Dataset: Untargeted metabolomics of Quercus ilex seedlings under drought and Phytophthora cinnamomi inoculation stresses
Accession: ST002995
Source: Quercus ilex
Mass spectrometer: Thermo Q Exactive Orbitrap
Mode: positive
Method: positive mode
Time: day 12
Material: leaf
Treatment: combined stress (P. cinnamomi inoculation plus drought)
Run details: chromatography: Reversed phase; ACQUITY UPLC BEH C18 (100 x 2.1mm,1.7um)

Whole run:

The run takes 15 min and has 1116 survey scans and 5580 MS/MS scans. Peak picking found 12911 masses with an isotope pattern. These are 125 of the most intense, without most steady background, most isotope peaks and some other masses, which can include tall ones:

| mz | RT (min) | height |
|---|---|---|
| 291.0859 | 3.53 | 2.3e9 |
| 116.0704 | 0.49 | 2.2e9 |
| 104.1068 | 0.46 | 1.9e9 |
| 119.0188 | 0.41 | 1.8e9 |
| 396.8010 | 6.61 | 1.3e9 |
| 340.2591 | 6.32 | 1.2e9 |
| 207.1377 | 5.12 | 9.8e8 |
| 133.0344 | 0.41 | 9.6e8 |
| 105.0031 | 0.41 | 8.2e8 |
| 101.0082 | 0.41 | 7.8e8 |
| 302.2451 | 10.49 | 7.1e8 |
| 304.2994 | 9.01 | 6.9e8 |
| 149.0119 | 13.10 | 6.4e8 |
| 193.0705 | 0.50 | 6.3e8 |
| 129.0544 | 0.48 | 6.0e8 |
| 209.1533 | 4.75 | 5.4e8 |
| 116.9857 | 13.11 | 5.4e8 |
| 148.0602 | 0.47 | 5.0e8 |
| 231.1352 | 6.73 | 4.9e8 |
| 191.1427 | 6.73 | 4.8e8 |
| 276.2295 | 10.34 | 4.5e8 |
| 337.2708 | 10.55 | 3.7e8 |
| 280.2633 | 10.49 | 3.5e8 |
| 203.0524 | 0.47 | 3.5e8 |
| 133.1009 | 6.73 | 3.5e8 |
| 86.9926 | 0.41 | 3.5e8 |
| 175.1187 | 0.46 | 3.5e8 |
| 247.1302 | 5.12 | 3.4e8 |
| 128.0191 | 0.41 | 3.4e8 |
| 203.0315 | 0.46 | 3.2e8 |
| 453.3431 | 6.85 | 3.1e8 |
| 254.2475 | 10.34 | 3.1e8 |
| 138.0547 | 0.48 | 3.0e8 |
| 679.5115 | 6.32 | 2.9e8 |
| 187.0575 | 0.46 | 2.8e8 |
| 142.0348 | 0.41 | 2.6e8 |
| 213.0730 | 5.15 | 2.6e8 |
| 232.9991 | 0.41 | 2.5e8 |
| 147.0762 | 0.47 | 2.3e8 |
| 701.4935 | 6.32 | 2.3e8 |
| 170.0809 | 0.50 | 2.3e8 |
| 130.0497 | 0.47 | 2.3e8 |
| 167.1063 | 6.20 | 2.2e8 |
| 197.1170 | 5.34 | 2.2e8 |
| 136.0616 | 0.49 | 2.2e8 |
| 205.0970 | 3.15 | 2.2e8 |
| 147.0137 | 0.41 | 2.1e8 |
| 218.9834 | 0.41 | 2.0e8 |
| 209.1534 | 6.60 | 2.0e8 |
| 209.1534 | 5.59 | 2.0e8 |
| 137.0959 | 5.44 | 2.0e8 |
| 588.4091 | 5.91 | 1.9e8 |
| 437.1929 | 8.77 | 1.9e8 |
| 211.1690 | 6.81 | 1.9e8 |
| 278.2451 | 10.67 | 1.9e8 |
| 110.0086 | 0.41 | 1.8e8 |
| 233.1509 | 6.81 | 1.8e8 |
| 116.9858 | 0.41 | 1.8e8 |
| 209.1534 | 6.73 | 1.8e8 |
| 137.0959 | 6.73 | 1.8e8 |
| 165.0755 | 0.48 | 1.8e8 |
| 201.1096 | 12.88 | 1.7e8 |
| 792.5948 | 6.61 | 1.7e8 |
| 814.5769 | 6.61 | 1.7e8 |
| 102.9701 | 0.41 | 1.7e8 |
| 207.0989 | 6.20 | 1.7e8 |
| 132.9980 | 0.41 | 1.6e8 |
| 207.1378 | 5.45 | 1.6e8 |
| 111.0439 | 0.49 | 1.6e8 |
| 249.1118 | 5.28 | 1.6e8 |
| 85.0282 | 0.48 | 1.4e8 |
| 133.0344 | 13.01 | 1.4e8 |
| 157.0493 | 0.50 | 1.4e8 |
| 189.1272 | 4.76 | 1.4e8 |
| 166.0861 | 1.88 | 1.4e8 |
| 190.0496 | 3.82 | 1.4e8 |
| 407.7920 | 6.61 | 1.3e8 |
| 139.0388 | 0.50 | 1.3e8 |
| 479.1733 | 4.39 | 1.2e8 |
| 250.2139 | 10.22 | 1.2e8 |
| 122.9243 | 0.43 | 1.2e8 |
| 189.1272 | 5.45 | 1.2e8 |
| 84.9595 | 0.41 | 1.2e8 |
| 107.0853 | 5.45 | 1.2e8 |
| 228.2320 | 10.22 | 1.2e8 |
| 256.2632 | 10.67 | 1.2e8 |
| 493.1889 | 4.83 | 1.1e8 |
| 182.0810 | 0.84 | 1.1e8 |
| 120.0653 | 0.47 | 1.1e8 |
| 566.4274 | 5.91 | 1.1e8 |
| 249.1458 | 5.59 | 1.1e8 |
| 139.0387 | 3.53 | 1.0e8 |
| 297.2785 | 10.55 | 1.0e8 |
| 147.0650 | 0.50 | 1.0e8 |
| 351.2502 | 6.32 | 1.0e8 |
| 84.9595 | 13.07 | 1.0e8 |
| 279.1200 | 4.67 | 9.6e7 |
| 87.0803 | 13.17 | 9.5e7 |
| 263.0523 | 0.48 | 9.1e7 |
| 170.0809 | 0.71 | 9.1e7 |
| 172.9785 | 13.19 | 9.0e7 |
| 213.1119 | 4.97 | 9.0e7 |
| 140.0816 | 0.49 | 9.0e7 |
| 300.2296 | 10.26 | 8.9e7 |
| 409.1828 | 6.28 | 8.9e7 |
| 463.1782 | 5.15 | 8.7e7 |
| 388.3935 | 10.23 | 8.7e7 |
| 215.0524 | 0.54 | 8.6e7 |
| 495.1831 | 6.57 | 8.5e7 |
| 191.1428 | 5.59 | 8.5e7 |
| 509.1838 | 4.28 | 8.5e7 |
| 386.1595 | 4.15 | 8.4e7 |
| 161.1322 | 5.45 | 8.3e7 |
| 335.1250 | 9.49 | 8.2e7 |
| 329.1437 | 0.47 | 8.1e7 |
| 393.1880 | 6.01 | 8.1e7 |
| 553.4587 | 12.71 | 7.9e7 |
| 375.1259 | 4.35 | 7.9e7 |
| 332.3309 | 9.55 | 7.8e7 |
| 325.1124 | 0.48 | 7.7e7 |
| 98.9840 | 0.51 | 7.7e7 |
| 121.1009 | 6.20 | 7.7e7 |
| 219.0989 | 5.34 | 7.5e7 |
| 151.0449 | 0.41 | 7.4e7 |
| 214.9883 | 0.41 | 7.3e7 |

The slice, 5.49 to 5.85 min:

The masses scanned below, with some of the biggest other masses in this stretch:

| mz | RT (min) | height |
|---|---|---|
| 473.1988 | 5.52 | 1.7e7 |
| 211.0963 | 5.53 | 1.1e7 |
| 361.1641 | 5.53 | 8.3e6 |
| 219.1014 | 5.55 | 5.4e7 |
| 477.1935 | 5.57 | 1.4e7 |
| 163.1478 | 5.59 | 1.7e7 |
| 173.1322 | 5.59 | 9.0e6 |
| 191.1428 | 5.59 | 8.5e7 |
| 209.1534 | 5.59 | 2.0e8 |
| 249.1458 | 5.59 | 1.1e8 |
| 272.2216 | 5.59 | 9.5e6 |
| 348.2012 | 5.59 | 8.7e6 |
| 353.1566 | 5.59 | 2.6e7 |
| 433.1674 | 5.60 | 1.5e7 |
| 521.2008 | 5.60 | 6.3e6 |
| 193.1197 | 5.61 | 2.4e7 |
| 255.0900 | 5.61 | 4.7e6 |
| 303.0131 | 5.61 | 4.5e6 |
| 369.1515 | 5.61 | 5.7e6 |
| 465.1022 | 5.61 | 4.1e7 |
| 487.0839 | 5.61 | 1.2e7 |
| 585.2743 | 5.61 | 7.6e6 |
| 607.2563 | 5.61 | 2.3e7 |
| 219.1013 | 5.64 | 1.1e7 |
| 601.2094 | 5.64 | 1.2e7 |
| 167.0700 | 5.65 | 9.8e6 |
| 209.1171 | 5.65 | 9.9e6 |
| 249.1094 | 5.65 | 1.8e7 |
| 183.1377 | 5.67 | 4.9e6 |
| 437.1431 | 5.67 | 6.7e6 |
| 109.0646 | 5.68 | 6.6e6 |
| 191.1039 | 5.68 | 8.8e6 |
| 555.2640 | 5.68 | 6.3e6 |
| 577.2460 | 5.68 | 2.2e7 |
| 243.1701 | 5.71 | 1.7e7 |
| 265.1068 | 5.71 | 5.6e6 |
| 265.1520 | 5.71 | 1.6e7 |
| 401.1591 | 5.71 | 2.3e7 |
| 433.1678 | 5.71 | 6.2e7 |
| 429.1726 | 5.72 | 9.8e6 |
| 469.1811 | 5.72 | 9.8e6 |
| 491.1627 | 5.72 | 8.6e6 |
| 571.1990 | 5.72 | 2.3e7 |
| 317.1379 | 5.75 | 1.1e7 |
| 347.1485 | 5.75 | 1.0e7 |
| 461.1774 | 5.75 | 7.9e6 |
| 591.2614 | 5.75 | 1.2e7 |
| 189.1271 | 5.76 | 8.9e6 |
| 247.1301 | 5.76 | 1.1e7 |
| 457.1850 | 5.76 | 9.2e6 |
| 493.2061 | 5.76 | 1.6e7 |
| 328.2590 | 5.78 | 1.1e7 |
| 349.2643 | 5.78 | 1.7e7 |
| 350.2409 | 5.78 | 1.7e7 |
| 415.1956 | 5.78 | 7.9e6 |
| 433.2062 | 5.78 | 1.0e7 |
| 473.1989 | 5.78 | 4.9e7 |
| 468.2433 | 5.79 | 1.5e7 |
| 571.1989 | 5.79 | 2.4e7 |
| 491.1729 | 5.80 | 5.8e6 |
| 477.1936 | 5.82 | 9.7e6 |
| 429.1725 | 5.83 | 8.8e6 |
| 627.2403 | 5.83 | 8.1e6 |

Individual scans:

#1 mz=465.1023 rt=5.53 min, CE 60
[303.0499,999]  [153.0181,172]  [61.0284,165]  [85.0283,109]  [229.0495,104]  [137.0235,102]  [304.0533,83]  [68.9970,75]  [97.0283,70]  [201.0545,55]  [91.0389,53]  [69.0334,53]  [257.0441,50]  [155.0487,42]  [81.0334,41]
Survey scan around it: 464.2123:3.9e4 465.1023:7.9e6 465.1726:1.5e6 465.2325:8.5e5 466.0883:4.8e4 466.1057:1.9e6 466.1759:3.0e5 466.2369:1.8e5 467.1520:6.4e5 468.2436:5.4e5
Putatively Hyperoside (C21H20O12, [M+H]+): O=c1c(OC2OC(CO)C(O)C(O)C2O)c(-c2ccc(O)c(O)c2)oc2cc(O)cc(O)c12 A positional isomer or stereoisomer could give the same spectrum. Compound class: Phenylpropanoids and polyketides > Flavonoids.
Peak formulas, by exact mass:
- 61.0284 C2H5O2+
- 68.9970 C3HO2+
- 69.0334 C4H5O+
- 81.0334 C5H5O+
- 85.0283 C4H5O2+
- 91.0389 C3H7O3+
- 97.0283 C5H5O2+
- 137.0235 C7H5O3+
- 153.0181 C7H5O4+
- 155.0487 C11H7O+
- 201.0545 C12H9O3+
- 229.0495 C13H9O4+
- 257.0441 C14H9O5+
- 303.0499 C15H11O7+ loss of C6H10O5

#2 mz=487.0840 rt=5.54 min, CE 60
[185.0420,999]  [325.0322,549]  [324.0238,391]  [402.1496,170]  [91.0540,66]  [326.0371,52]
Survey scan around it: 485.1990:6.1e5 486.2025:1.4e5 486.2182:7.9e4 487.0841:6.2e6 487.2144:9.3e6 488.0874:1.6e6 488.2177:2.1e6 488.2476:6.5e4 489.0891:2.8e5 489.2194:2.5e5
Comes out with scan 1, and together they fit one molecule, C21H20O12, as [M+H]+ there and [M+Na]+ here. [M+Na]+ of C21H20O12; a weak lead is Hyperoside, O=c1c(OC2OC(CO)C(O)C(O)C2O)c(-c2ccc(O)c(O)c2)oc2cc(O)cc(O)c12 or something close to it. (p = 0.64) Likely class: Flavonoids. The spectrum may be mixed.
Peak formulas, by exact mass:
- 91.0540 C7H7+
- 185.0420 C6H10NaO5+
- 324.0238 C15H9NaO7+•
- 325.0322 C15H10NaO7+ loss of C6H10O5

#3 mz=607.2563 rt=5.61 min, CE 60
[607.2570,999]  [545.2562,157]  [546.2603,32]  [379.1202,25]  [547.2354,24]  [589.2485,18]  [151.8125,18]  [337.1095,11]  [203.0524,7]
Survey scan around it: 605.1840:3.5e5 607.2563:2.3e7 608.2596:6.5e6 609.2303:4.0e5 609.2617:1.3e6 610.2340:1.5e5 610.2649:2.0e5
Best ion formula, uncertain: C25H44NaO15+. (p = 0.69).
Peak formulas, by exact mass:
- 203.0524 C6H12NaO6+
- 337.1095 C11H22NaO10+
- 379.1202 C13H24NaO11+
- 545.2562 C24H42NaO12+ loss of CH2O3
- 547.2354 C23H40NaO13+ loss of C2H4O2
- 607.2570 C25H44NaO15+ (precursor)

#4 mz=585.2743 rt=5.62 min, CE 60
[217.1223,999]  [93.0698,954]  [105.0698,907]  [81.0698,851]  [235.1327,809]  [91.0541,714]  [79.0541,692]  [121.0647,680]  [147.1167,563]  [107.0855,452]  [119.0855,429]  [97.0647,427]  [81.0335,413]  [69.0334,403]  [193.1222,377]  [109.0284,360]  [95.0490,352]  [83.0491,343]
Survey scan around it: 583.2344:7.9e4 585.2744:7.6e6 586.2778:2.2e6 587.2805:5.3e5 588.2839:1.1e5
Candidate ion formulas, none certain: C25H45O15+, score 0.82; C38H37N2O4+, score 0.17. If right, neutral C25H44O15, [M+H]+. Assuming C25H45O15+: fragments: 235.1327 C14H19O3+, 217.1223 C14H17O2+, 193.1222 C12H17O2+, 147.1167 C11H15+, 121.0647 C8H9O+, 119.0855 C9H11+, 109.0284 C6H5O2+, 107.0855 C8H11+, 105.0698 C8H9+, 97.0647 C6H9O+, 95.0490 C6H7O+, 93.0698 C7H9+, 91.0541 C7H7+, 83.0491 C5H7O+, 81.0698 C6H9+, 81.0335 C5H5O+, 79.0541 C6H7+, 69.0334 C4H5O+. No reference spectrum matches.

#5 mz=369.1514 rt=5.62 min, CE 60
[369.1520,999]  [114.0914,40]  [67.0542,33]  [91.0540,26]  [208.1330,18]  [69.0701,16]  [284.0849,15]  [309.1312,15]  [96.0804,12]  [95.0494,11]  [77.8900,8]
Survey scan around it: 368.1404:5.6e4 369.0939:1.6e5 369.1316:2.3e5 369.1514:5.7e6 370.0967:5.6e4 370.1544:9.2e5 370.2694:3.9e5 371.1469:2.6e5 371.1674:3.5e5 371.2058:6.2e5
Likely formula C16H26O8 ([M+Na]+, ion C16H26NaO8+). A better scan would help confirm this. (p = 0.93).
Peak formulas, by exact mass:
- 67.0542 C5H7+
- 69.0701 C5H9+
- 91.0540 C7H7+
- 95.0494 C6H7O+
- 309.1312 C14H22NaO6+ loss of C2H4O2
- 369.1520 C16H26NaO8+ (precursor)

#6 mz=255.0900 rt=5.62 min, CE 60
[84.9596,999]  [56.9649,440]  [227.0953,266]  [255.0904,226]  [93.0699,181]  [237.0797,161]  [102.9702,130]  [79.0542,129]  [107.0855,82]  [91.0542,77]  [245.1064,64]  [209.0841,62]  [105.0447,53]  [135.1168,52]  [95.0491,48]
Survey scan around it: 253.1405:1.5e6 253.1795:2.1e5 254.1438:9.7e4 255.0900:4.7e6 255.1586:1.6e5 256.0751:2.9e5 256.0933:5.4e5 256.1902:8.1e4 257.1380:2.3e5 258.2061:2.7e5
Mass differences fit H2O to 237.0797, CO to 227.0953. Small ions: 135.1168 C10H15+, 107.0855 C8H11+, 105.0447 C6H5N2+, 93.0699 C7H9+, 91.0542 C7H7+, 79.0542 C6H7+. No confident formula. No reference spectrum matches.

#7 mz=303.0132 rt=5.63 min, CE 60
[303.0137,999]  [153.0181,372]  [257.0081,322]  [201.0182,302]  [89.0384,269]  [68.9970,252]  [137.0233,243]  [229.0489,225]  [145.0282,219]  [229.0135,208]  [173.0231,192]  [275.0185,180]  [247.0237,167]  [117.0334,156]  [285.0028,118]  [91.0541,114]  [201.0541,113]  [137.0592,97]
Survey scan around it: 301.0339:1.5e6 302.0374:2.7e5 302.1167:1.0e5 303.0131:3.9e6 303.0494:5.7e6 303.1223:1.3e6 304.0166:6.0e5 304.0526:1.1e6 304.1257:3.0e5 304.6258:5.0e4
Ion formula C14H7O8+; adduct and structure open. The spectrum may be mixed.

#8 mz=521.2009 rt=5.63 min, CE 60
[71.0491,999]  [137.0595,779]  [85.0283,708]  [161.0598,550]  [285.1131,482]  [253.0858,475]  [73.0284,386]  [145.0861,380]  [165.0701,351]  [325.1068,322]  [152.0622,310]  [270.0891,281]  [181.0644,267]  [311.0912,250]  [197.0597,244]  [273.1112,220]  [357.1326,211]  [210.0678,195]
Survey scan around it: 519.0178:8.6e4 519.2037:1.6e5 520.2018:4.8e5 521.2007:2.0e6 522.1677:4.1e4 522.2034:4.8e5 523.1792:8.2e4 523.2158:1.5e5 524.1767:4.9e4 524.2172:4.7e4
Best ion formula, uncertain: C26H33O11+. (p = 0.84).
Peak formulas, by exact mass:
- 71.0491 C4H7O+
- 73.0284 C3H5O2+
- 85.0283 C4H5O2+
- 137.0595 C8H9O2+
- 145.0861 C7H13O3+
- 152.0622 C12H8+•
- 161.0598 C10H9O2+
- 165.0701 C13H9+
- 181.0644 C13H9O+
- 197.0597 C13H9O2+
- 210.0678 C14H10O2+•
- 253.0858 C16H13O3+
- 270.0891 C16H14O4+•
- 273.1112 C16H17O4+
- 311.0912 C18H15O5+
- 325.1068 C19H17O5+ loss of C7H16O6
- 357.1326 C20H21O6+ loss of C6H12O5

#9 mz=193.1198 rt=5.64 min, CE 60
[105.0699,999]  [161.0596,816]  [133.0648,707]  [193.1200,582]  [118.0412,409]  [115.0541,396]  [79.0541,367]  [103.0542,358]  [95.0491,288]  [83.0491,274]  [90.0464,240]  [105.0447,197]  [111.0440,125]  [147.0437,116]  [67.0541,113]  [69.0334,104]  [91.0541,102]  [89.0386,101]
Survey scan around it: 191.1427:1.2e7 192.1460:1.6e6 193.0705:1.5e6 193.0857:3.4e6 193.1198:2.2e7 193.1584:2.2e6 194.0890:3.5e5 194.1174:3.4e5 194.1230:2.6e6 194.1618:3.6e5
Likely formula C10H18O2 ([M+Na]+, ion C10H18NaO2+).

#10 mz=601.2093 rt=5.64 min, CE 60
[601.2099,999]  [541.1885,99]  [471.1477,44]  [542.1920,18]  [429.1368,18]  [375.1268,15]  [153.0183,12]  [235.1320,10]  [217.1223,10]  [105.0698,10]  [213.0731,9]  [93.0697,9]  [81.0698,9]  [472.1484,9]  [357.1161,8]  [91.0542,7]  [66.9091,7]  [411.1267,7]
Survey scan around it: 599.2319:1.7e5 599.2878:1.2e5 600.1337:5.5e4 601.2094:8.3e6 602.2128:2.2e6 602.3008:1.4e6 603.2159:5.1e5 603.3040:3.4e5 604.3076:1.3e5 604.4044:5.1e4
Likely formula C25H38O15 ([M+Na]+, ion C25H38NaO15+). (p = 0.94).
Peak formulas, by exact mass:
- 81.0698 C6H9+
- 91.0542 C7H7+
- 93.0697 C7H9+
- 105.0698 C8H9+
- 153.0183 C7H5O4+
- 213.0731 C8H14NaO5+
- 217.1223 C14H17O2+
- 235.1320 C14H19O3+
- 357.1161 C14H22NaO9+
- 375.1268 C14H24NaO10+
- 411.1267 C17H24NaO10+ loss of C8H14O5
- 429.1368 C17H26NaO11+ loss of C8H12O4
- 471.1477 C19H28NaO12+ loss of C6H10O3
- 541.1885 C23H34NaO13+ loss of C2H4O2
- 601.2099 C25H38NaO15+ (precursor)

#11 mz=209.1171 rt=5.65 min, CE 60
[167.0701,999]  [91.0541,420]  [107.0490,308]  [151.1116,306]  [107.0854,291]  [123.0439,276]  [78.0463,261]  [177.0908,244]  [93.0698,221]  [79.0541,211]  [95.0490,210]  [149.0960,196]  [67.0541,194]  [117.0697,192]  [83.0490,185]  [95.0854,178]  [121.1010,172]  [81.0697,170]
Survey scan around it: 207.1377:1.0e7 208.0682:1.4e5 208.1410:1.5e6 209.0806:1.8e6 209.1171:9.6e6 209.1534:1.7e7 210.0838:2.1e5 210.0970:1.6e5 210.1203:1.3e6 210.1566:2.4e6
Ion formula C12H17O3+; adduct and structure open. (p = 1.00).
Peak formulas, by exact mass:
- 67.0541 C5H7+ loss of C7H10O3
- 78.0463 C6H6+•
- 79.0541 C6H7+ loss of C6H10O3
- 81.0697 C6H9+ loss of C6H8O3
- 83.0490 C5H7O+ loss of C7H10O2
- 91.0541 C7H7+ loss of C5H10O3
- 93.0698 C7H9+ loss of C5H8O3
- 95.0490 C6H7O+ loss of C6H10O2
- 95.0854 C7H11+ loss of C5H6O3
- 107.0490 C7H7O+ loss of C5H10O2
- 107.0854 C8H11+ loss of C4H6O3
- 117.0697 C9H9+ loss of C3H8O3
- 121.1010 C9H13+ loss of C3H4O3
- 123.0439 C7H7O2+ loss of C5H10O
- 149.0960 C10H13O+ loss of C2H4O2
- 151.1116 C10H15O+ loss of C2H2O2
- 167.0701 C9H11O3+ loss of C3H6
- 177.0908 C11H13O2+ loss of CH4O

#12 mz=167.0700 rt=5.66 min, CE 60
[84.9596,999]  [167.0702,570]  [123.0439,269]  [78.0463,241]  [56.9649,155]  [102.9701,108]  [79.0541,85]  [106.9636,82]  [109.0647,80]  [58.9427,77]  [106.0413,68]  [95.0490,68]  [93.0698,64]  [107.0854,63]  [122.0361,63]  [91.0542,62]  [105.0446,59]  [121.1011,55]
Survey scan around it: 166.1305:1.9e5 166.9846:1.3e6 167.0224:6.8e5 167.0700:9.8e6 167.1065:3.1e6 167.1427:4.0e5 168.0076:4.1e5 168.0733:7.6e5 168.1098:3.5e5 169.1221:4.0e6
Ion formula C9H11O3+; adduct and structure open. Much of the strong signal is not assigned to this ion.

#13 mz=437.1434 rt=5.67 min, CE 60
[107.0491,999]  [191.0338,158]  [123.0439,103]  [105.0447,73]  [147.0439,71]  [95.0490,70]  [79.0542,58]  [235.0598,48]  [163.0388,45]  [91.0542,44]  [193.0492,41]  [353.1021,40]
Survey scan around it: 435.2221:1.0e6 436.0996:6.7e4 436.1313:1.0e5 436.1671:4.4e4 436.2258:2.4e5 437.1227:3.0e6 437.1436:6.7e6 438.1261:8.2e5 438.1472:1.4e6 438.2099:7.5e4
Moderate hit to Nothofagin, O=C(CCc1ccc(O)cc1)c1c(O)cc(O)c(C2OC(CO)C(O)C(O)C2O)c1O; C21H24O10 as [M+H]+. The formula is firmer than the structure. The isomer Coatlin A (O=C(c1ccc(O)c(C2OC(CO)C(O)C(O)C2O)c1O)C(O)Cc1ccc(O)cc1) fits about as well. Belongs to Phenylpropanoids and polyketides / Linear 1,3-diarylpropanoids.
Peak formulas, by exact mass:
- 79.0542 C6H7+
- 95.0490 C6H7O+
- 107.0491 C7H7O+
- 123.0439 C7H7O2+
- 147.0439 C9H7O2+
- 163.0388 C9H7O3+
- 193.0492 C10H9O4+
- 235.0598 C12H11O5+

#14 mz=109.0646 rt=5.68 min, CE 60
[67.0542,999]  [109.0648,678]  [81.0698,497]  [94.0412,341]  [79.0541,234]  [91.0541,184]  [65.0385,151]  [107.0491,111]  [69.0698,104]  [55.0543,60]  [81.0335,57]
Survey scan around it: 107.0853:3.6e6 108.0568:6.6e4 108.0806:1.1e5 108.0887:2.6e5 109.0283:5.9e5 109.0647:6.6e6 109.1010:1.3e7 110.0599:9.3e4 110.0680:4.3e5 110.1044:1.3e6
Ion formula C7H9O+; adduct and structure open. (p = 1.00).
Peak formulas, by exact mass:
- 55.0543 C4H7+ loss of C3H2O
- 65.0385 C5H5+ loss of C2H4O
- 67.0542 C5H7+ loss of C2H2O
- 79.0541 C6H7+ loss of CH2O
- 81.0335 C5H5O+ loss of C2H4
- 81.0698 C6H9+ loss of CO
- 91.0541 C7H7+ loss of H2O
- 94.0412 C6H6O+•
- 109.0648 C7H9O+ (precursor)

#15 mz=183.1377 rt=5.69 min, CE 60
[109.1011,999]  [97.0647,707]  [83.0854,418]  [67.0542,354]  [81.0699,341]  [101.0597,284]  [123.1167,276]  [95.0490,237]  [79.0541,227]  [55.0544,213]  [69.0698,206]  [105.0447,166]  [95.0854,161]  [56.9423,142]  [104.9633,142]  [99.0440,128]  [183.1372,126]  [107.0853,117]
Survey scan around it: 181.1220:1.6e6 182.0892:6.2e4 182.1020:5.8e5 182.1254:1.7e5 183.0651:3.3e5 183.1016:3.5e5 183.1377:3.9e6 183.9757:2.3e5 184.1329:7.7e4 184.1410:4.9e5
Ion formula C11H19O2+; adduct and structure open. (p = 1.00).
Peak formulas, by exact mass:
- 55.0544 C4H7+ loss of C7H12O2
- 67.0542 C5H7+ loss of C6H12O2
- 69.0698 C5H9+ loss of C6H10O2
- 79.0541 C6H7+ loss of C5H12O2
- 81.0699 C6H9+ loss of C5H10O2
- 83.0854 C6H11+ loss of C5H8O2
- 95.0490 C6H7O+ loss of C5H12O
- 95.0854 C7H11+ loss of C4H8O2
- 97.0647 C6H9O+ loss of C5H10O
- 99.0440 C5H7O2+ loss of C6H12
- 101.0597 C5H9O2+ loss of C6H10
- 107.0853 C8H11+ loss of C3H8O2
- 109.1011 C8H13+ loss of C3H6O2
- 123.1167 C9H15+ loss of C2H4O2
- 183.1372 C11H19O2+ (precursor)

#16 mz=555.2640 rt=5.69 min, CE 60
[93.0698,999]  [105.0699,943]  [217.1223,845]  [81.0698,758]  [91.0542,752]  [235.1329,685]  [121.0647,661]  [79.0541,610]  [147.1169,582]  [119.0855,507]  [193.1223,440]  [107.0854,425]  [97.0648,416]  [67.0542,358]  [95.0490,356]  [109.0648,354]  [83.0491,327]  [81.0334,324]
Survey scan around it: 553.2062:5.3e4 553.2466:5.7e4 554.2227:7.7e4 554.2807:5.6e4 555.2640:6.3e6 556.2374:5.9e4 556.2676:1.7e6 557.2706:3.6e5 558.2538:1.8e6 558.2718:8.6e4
Formula C24H42O14 ([M+H]+), rings plus double bonds: 4. No structure assigned.
Peak formulas, by exact mass:
- 67.0542 C5H7+
- 79.0541 C6H7+
- 81.0334 C5H5O+
- 81.0698 C6H9+
- 83.0491 C5H7O+
- 91.0542 C7H7+
- 93.0698 C7H9+
- 95.0490 C6H7O+
- 97.0648 C6H9O+
- 105.0699 C8H9+
- 107.0854 C8H11+
- 109.0648 C7H9O+
- 119.0855 C9H11+
- 121.0647 C8H9O+
- 147.1169 C11H15+
- 193.1223 C12H17O2+
- 217.1223 C14H17O2+
- 235.1329 C14H19O3+

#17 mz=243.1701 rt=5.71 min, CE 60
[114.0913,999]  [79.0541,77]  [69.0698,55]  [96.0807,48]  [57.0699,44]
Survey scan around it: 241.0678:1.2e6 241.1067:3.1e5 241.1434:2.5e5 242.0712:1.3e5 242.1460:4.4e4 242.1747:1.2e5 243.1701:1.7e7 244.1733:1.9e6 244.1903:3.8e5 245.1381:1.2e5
Likely formula C12H22N2O3 ([M+H]+, ion C12H23N2O3+). (p = 0.86). Likely class: Fatty Acyls.
Peak formulas, by exact mass:
- 57.0699 C4H9+ loss of C8H14N2O3
- 69.0698 C5H9+ loss of C7H14N2O3
- 79.0541 C6H7+ loss of C6H16N2O3
- 96.0807 C6H10N+ loss of C6H13NO3
- 114.0913 C6H12NO+ loss of C6H11NO2

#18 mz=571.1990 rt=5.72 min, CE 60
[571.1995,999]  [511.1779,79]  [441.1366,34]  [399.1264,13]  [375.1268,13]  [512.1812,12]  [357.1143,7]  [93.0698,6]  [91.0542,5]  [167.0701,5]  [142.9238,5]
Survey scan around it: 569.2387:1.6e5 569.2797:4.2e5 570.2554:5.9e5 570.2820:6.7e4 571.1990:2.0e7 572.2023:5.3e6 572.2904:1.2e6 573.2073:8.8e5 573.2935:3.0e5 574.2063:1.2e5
Likely formula C24H36O14 ([M+Na]+, ion C24H36NaO14+). (p = 0.97).
Peak formulas, by exact mass:
- 91.0542 C7H7+
- 93.0698 C7H9+
- 167.0701 C9H11O3+
- 357.1143 C14H22NaO9+
- 375.1268 C14H24NaO10+ loss of C10H12O4
- 399.1264 C16H24NaO10+ loss of C8H12O4
- 441.1366 C18H26NaO11+ loss of C6H10O3
- 511.1779 C22H32NaO12+ loss of C2H4O2
- 571.1995 C24H36NaO14+ (precursor)

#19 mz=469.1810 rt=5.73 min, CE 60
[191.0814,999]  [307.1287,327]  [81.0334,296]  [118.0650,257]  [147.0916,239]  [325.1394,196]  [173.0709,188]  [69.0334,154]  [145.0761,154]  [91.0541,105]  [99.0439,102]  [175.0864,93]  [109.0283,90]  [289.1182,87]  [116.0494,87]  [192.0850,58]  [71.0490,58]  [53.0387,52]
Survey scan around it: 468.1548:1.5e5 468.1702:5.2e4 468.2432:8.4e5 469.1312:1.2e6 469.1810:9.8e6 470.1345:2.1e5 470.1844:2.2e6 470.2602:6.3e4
Best ion formula, uncertain: C21H29N2O10+. A better scan would help confirm this. (p = 0.83).
Peak formulas, by exact mass:
- 53.0387 C4H5+
- 69.0334 C4H5O+
- 71.0490 C4H7O+
- 81.0334 C5H5O+
- 91.0541 C7H7+
- 99.0439 C5H7O2+
- 109.0283 C6H5O2+
- 116.0494 C8H6N+
- 118.0650 C8H8N+
- 145.0761 C9H9N2+
- 147.0916 C9H11N2+
- 173.0709 C10H9N2O+
- 175.0864 C10H11N2O+
- 191.0814 C10H11N2O2+
- 289.1182 C15H17N2O4+ loss of C6H12O6
- 307.1287 C15H19N2O5+ loss of C6H10O5
- 325.1394 C15H21N2O6+ loss of C6H8O4

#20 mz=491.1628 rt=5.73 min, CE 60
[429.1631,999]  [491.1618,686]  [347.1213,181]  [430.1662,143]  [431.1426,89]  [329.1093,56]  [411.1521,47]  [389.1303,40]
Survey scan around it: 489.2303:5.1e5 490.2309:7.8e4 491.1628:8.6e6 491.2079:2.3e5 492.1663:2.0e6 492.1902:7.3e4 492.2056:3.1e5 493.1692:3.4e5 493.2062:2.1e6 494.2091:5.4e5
Best ion formula, uncertain: C21H28N2NaO10+. This ion alone may not settle the call. (p = 0.83).
Peak formulas, by exact mass:
- 347.1213 C15H20N2NaO6+ loss of C6H8O4
- 411.1521 C20H24N2NaO6+ loss of CH4O4
- 429.1631 C20H26N2NaO7+ loss of CH2O3
- 431.1426 C19H24N2NaO8+ loss of C2H4O2
- 491.1618 C21H28N2NaO10+ (precursor)

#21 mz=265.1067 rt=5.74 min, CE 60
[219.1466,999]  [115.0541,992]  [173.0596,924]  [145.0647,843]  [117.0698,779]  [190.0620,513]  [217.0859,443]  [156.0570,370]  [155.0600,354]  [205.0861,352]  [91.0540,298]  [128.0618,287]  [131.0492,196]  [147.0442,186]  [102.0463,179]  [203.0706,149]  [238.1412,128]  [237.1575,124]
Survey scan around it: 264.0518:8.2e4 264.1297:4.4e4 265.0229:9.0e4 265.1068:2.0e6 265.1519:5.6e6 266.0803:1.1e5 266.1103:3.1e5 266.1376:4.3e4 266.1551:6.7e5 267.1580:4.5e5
Best ion formula, uncertain: C14H17O5+. (p = 0.61) The spectrum may be mixed.
Peak formulas, by exact mass:
- 91.0540 C7H7+ loss of C7H10O5
- 102.0463 C8H6+•
- 115.0541 C9H7+ loss of C5H10O5
- 117.0698 C9H9+ loss of C5H8O5
- 128.0618 C10H8+•
- 131.0492 C9H7O+ loss of C5H10O4
- 145.0647 C10H9O+ loss of C4H8O4
- 147.0442 C9H7O2+ loss of C5H10O3
- 156.0570 C11H8O+•
- 173.0596 C11H9O2+ loss of C3H8O3
- 190.0620 C11H10O3+•
- 203.0706 C12H11O3+ loss of C2H6O2
- 205.0861 C12H13O3+ loss of C2H4O2
- 217.0859 C13H13O3+ loss of CH4O2
Ranked candidates for C14H16O5 [M+H]+:
- COC(=O)C=CC=Cc1cc(OC)c(O)c(OC)c1, p=37%
- none of these, p=63%

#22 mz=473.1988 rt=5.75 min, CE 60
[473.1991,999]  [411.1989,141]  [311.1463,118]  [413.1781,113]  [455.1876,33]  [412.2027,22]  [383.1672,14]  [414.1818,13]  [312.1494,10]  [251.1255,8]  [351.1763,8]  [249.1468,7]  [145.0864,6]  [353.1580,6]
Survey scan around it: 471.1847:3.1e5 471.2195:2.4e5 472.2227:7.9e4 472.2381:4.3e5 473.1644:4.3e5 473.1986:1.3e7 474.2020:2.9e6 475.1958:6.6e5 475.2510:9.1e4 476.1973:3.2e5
Likely formula C20H34O11 ([M+Na]+, ion C20H34NaO11+). (p = 0.99).
Peak formulas, by exact mass:
- 145.0864 C7H13O3+
- 249.1468 C13H22NaO3+
- 251.1255 C12H20NaO4+
- 311.1463 C14H24NaO6+ loss of C6H10O5
- 383.1672 C17H28NaO8+ loss of C3H6O3
- 411.1989 C19H32NaO8+ loss of CH2O3
- 413.1781 C18H30NaO9+ loss of C2H4O2
- 455.1876 C20H32NaO10+ loss of H2O
- 473.1991 C20H34NaO11+ (precursor)
Ranked candidates for C20H34O11 [M+Na]+:
- CC(CC=CCC(C)C(CC(=O)O)OC1OC(CO)C(O)C(O)C1O)C(O)CC(=O)O, p=15%
- none of these, p=85%

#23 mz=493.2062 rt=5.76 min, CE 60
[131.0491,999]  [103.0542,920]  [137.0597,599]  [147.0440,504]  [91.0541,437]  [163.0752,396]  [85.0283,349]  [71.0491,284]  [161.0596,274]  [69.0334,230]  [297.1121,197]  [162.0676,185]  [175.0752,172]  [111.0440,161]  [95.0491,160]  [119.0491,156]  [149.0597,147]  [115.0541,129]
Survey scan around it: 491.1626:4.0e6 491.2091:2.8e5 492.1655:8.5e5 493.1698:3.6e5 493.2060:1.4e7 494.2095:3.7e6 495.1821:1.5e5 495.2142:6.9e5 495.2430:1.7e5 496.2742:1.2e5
Ion formula C25H33O10+; adduct and structure open. (p = 1.00).
Peak formulas, by exact mass:
- 69.0334 C4H5O+
- 71.0491 C4H7O+
- 85.0283 C4H5O2+
- 91.0541 C7H7+
- 95.0491 C6H7O+
- 103.0542 C8H7+
- 111.0440 C6H7O2+
- 115.0541 C9H7+
- 119.0491 C8H7O+
- 131.0491 C9H7O+
- 137.0597 C8H9O2+
- 147.0440 C9H7O2+
- 149.0597 C9H9O2+
- 161.0596 C10H9O2+
- 162.0676 C10H10O2+•
- 163.0752 C10H11O2+
- 175.0752 C11H11O2+
- 297.1121 C18H17O4+ loss of C7H16O6

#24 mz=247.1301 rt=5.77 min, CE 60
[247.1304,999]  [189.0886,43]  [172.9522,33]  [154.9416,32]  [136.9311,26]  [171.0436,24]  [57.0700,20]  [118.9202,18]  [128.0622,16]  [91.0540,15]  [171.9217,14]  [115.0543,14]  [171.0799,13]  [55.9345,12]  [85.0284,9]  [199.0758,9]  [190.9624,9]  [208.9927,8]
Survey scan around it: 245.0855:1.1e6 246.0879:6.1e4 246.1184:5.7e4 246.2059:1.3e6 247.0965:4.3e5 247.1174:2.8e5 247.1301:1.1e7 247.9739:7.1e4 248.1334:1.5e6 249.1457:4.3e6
Ion formula C13H20NaO3+; adduct and structure open. This ion alone may not settle the call.

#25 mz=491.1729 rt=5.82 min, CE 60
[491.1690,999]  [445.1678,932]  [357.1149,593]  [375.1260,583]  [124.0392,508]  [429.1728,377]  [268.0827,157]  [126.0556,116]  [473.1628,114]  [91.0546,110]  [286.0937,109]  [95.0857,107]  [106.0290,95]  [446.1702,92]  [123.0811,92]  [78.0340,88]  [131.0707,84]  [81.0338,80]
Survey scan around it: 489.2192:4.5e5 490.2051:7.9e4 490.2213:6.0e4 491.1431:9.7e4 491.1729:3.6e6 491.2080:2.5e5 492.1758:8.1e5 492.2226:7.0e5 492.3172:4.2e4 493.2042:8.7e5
Mass differences fit H2O to 473.1628, CH2O2 to 445.1678. Small ions: 124.0392 C6H6NO2+, 95.0857 C7H11+, 91.0546 C7H7+, 81.0338 C5H5O+, 78.0340 C5H4N+. No confident formula. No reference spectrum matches.

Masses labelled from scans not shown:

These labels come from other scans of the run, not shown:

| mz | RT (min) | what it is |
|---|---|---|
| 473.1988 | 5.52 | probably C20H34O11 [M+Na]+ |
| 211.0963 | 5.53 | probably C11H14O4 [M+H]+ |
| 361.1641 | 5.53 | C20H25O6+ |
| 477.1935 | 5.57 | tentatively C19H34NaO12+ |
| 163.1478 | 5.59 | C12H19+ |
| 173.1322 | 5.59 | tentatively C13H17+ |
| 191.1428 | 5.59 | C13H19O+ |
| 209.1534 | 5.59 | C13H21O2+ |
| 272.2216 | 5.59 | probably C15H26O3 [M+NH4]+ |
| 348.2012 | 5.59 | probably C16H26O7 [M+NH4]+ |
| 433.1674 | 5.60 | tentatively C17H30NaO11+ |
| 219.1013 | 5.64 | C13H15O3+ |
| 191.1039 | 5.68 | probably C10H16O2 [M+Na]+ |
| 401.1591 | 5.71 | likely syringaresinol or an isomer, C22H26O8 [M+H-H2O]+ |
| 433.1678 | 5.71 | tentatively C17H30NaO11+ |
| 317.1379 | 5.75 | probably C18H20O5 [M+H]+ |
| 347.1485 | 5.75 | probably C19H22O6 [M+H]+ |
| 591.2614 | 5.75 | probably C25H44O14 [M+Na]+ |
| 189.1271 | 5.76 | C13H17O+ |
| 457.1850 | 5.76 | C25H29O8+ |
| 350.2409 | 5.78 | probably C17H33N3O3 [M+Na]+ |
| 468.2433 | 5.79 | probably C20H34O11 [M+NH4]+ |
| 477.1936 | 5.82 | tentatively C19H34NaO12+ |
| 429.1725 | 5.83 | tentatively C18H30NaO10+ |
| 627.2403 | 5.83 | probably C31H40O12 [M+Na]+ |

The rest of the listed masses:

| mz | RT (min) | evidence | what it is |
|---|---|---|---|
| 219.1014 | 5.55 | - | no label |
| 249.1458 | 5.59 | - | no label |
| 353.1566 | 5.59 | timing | probably [M+Na]+ of the molecule that gives 348.2012 (C16H26O7) |
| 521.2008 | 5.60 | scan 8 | tentatively C26H33O11+ |
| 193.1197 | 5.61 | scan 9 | probably C10H18O2 [M+Na]+ |
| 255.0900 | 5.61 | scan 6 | no label |
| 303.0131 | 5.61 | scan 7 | probably C14H7O8+ (the spectrum may be mixed) |
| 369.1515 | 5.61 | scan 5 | probably C16H26O8 [M+Na]+ |
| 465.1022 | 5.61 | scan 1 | putatively Hyperoside or an isomer, C21H20O12 [M+H]+ |
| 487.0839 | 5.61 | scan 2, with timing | probably [M+Na]+ of the molecule that gives 465.1022 (putatively Hyperoside or an isomer) |
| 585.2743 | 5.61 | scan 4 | no label |
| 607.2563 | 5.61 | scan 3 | tentatively C25H44NaO15+ |
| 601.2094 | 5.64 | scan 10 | probably C25H38O15 [M+Na]+ |
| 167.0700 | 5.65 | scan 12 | probably C9H11O3+ (the spectrum may be mixed) |
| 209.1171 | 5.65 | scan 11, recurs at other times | C12H17O3+ (perhaps background, or a peak's tail) |
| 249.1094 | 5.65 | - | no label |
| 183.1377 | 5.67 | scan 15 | C11H19O2+ |
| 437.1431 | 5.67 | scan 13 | tentatively Nothofagin or an isomer, C21H24O10 [M+H]+ |
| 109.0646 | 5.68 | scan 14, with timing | C7H9O+, probably an in-source fragment of the molecule that gives 555.2640 (C24H42O14) |
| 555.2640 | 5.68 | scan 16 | probably C24H42O14 [M+H]+ |
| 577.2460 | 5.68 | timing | probably [M+Na]+ of the molecule that gives 555.2640 (C24H42O14) |
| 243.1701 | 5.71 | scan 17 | probably C12H22N2O3 [M+H]+ |
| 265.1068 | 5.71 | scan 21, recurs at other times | tentatively C14H17O5+ (the spectrum may be mixed) (perhaps background, or a peak's tail) |
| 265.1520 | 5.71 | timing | probably [M+Na]+ of the molecule that gives 243.1701 (C12H22N2O3) |
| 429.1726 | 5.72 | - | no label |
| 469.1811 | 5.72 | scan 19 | tentatively C21H29N2O10+ |
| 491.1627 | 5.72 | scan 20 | tentatively C21H28N2NaO10+ |
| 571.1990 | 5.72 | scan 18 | probably C24H36O14 [M+Na]+ |
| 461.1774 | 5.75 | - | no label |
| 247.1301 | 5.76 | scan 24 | probably C13H20NaO3+ |
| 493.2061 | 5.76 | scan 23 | C25H33O10+ |
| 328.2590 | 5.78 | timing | probably [M+H]+ of the molecule that gives 350.2409 (C17H33N3O3) |
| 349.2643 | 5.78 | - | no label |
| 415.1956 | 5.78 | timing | probably [M+H-2H2O]+ of the molecule that gives 468.2433 (C20H34O11) |
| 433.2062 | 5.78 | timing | probably [M+H-H2O]+ of the molecule that gives 468.2433 (C20H34O11) |
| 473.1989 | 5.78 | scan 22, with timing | probably [M+Na]+ of the molecule that gives 468.2433 (C20H34O11) |
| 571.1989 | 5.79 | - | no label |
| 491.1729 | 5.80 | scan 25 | no label |

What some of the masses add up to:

- At 5.59 min, 2 masses probably come from one molecule, C16H26O7: 348.2012 [M+NH4]+ and 353.1566 [M+Na]+.
- At 5.61 min, 2 masses probably come from one molecule, putatively Hyperoside or an isomer (C21H20O12): 465.1022 [M+H]+ and 487.0839 [M+Na]+.
- At 5.68 min, 3 masses probably come from one molecule, C24H42O14: 555.2640 [M+H]+, 577.2460 [M+Na]+ and 109.0646 fragment.
- At 5.71 min, 2 masses probably come from one molecule, C12H22N2O3: 243.1701 [M+H]+ and 265.1520 [M+Na]+.
- At 5.78 min, 2 masses probably come from one molecule, C17H33N3O3: 350.2409 [M+Na]+ and 328.2590 [M+H]+.
- At 5.79 min, 4 masses probably come from one molecule, C20H34O11: 468.2433 [M+NH4]+, 473.1989 [M+Na]+, 433.2062 [M+H-H2O]+ and 415.1956 [M+H-2H2O]+.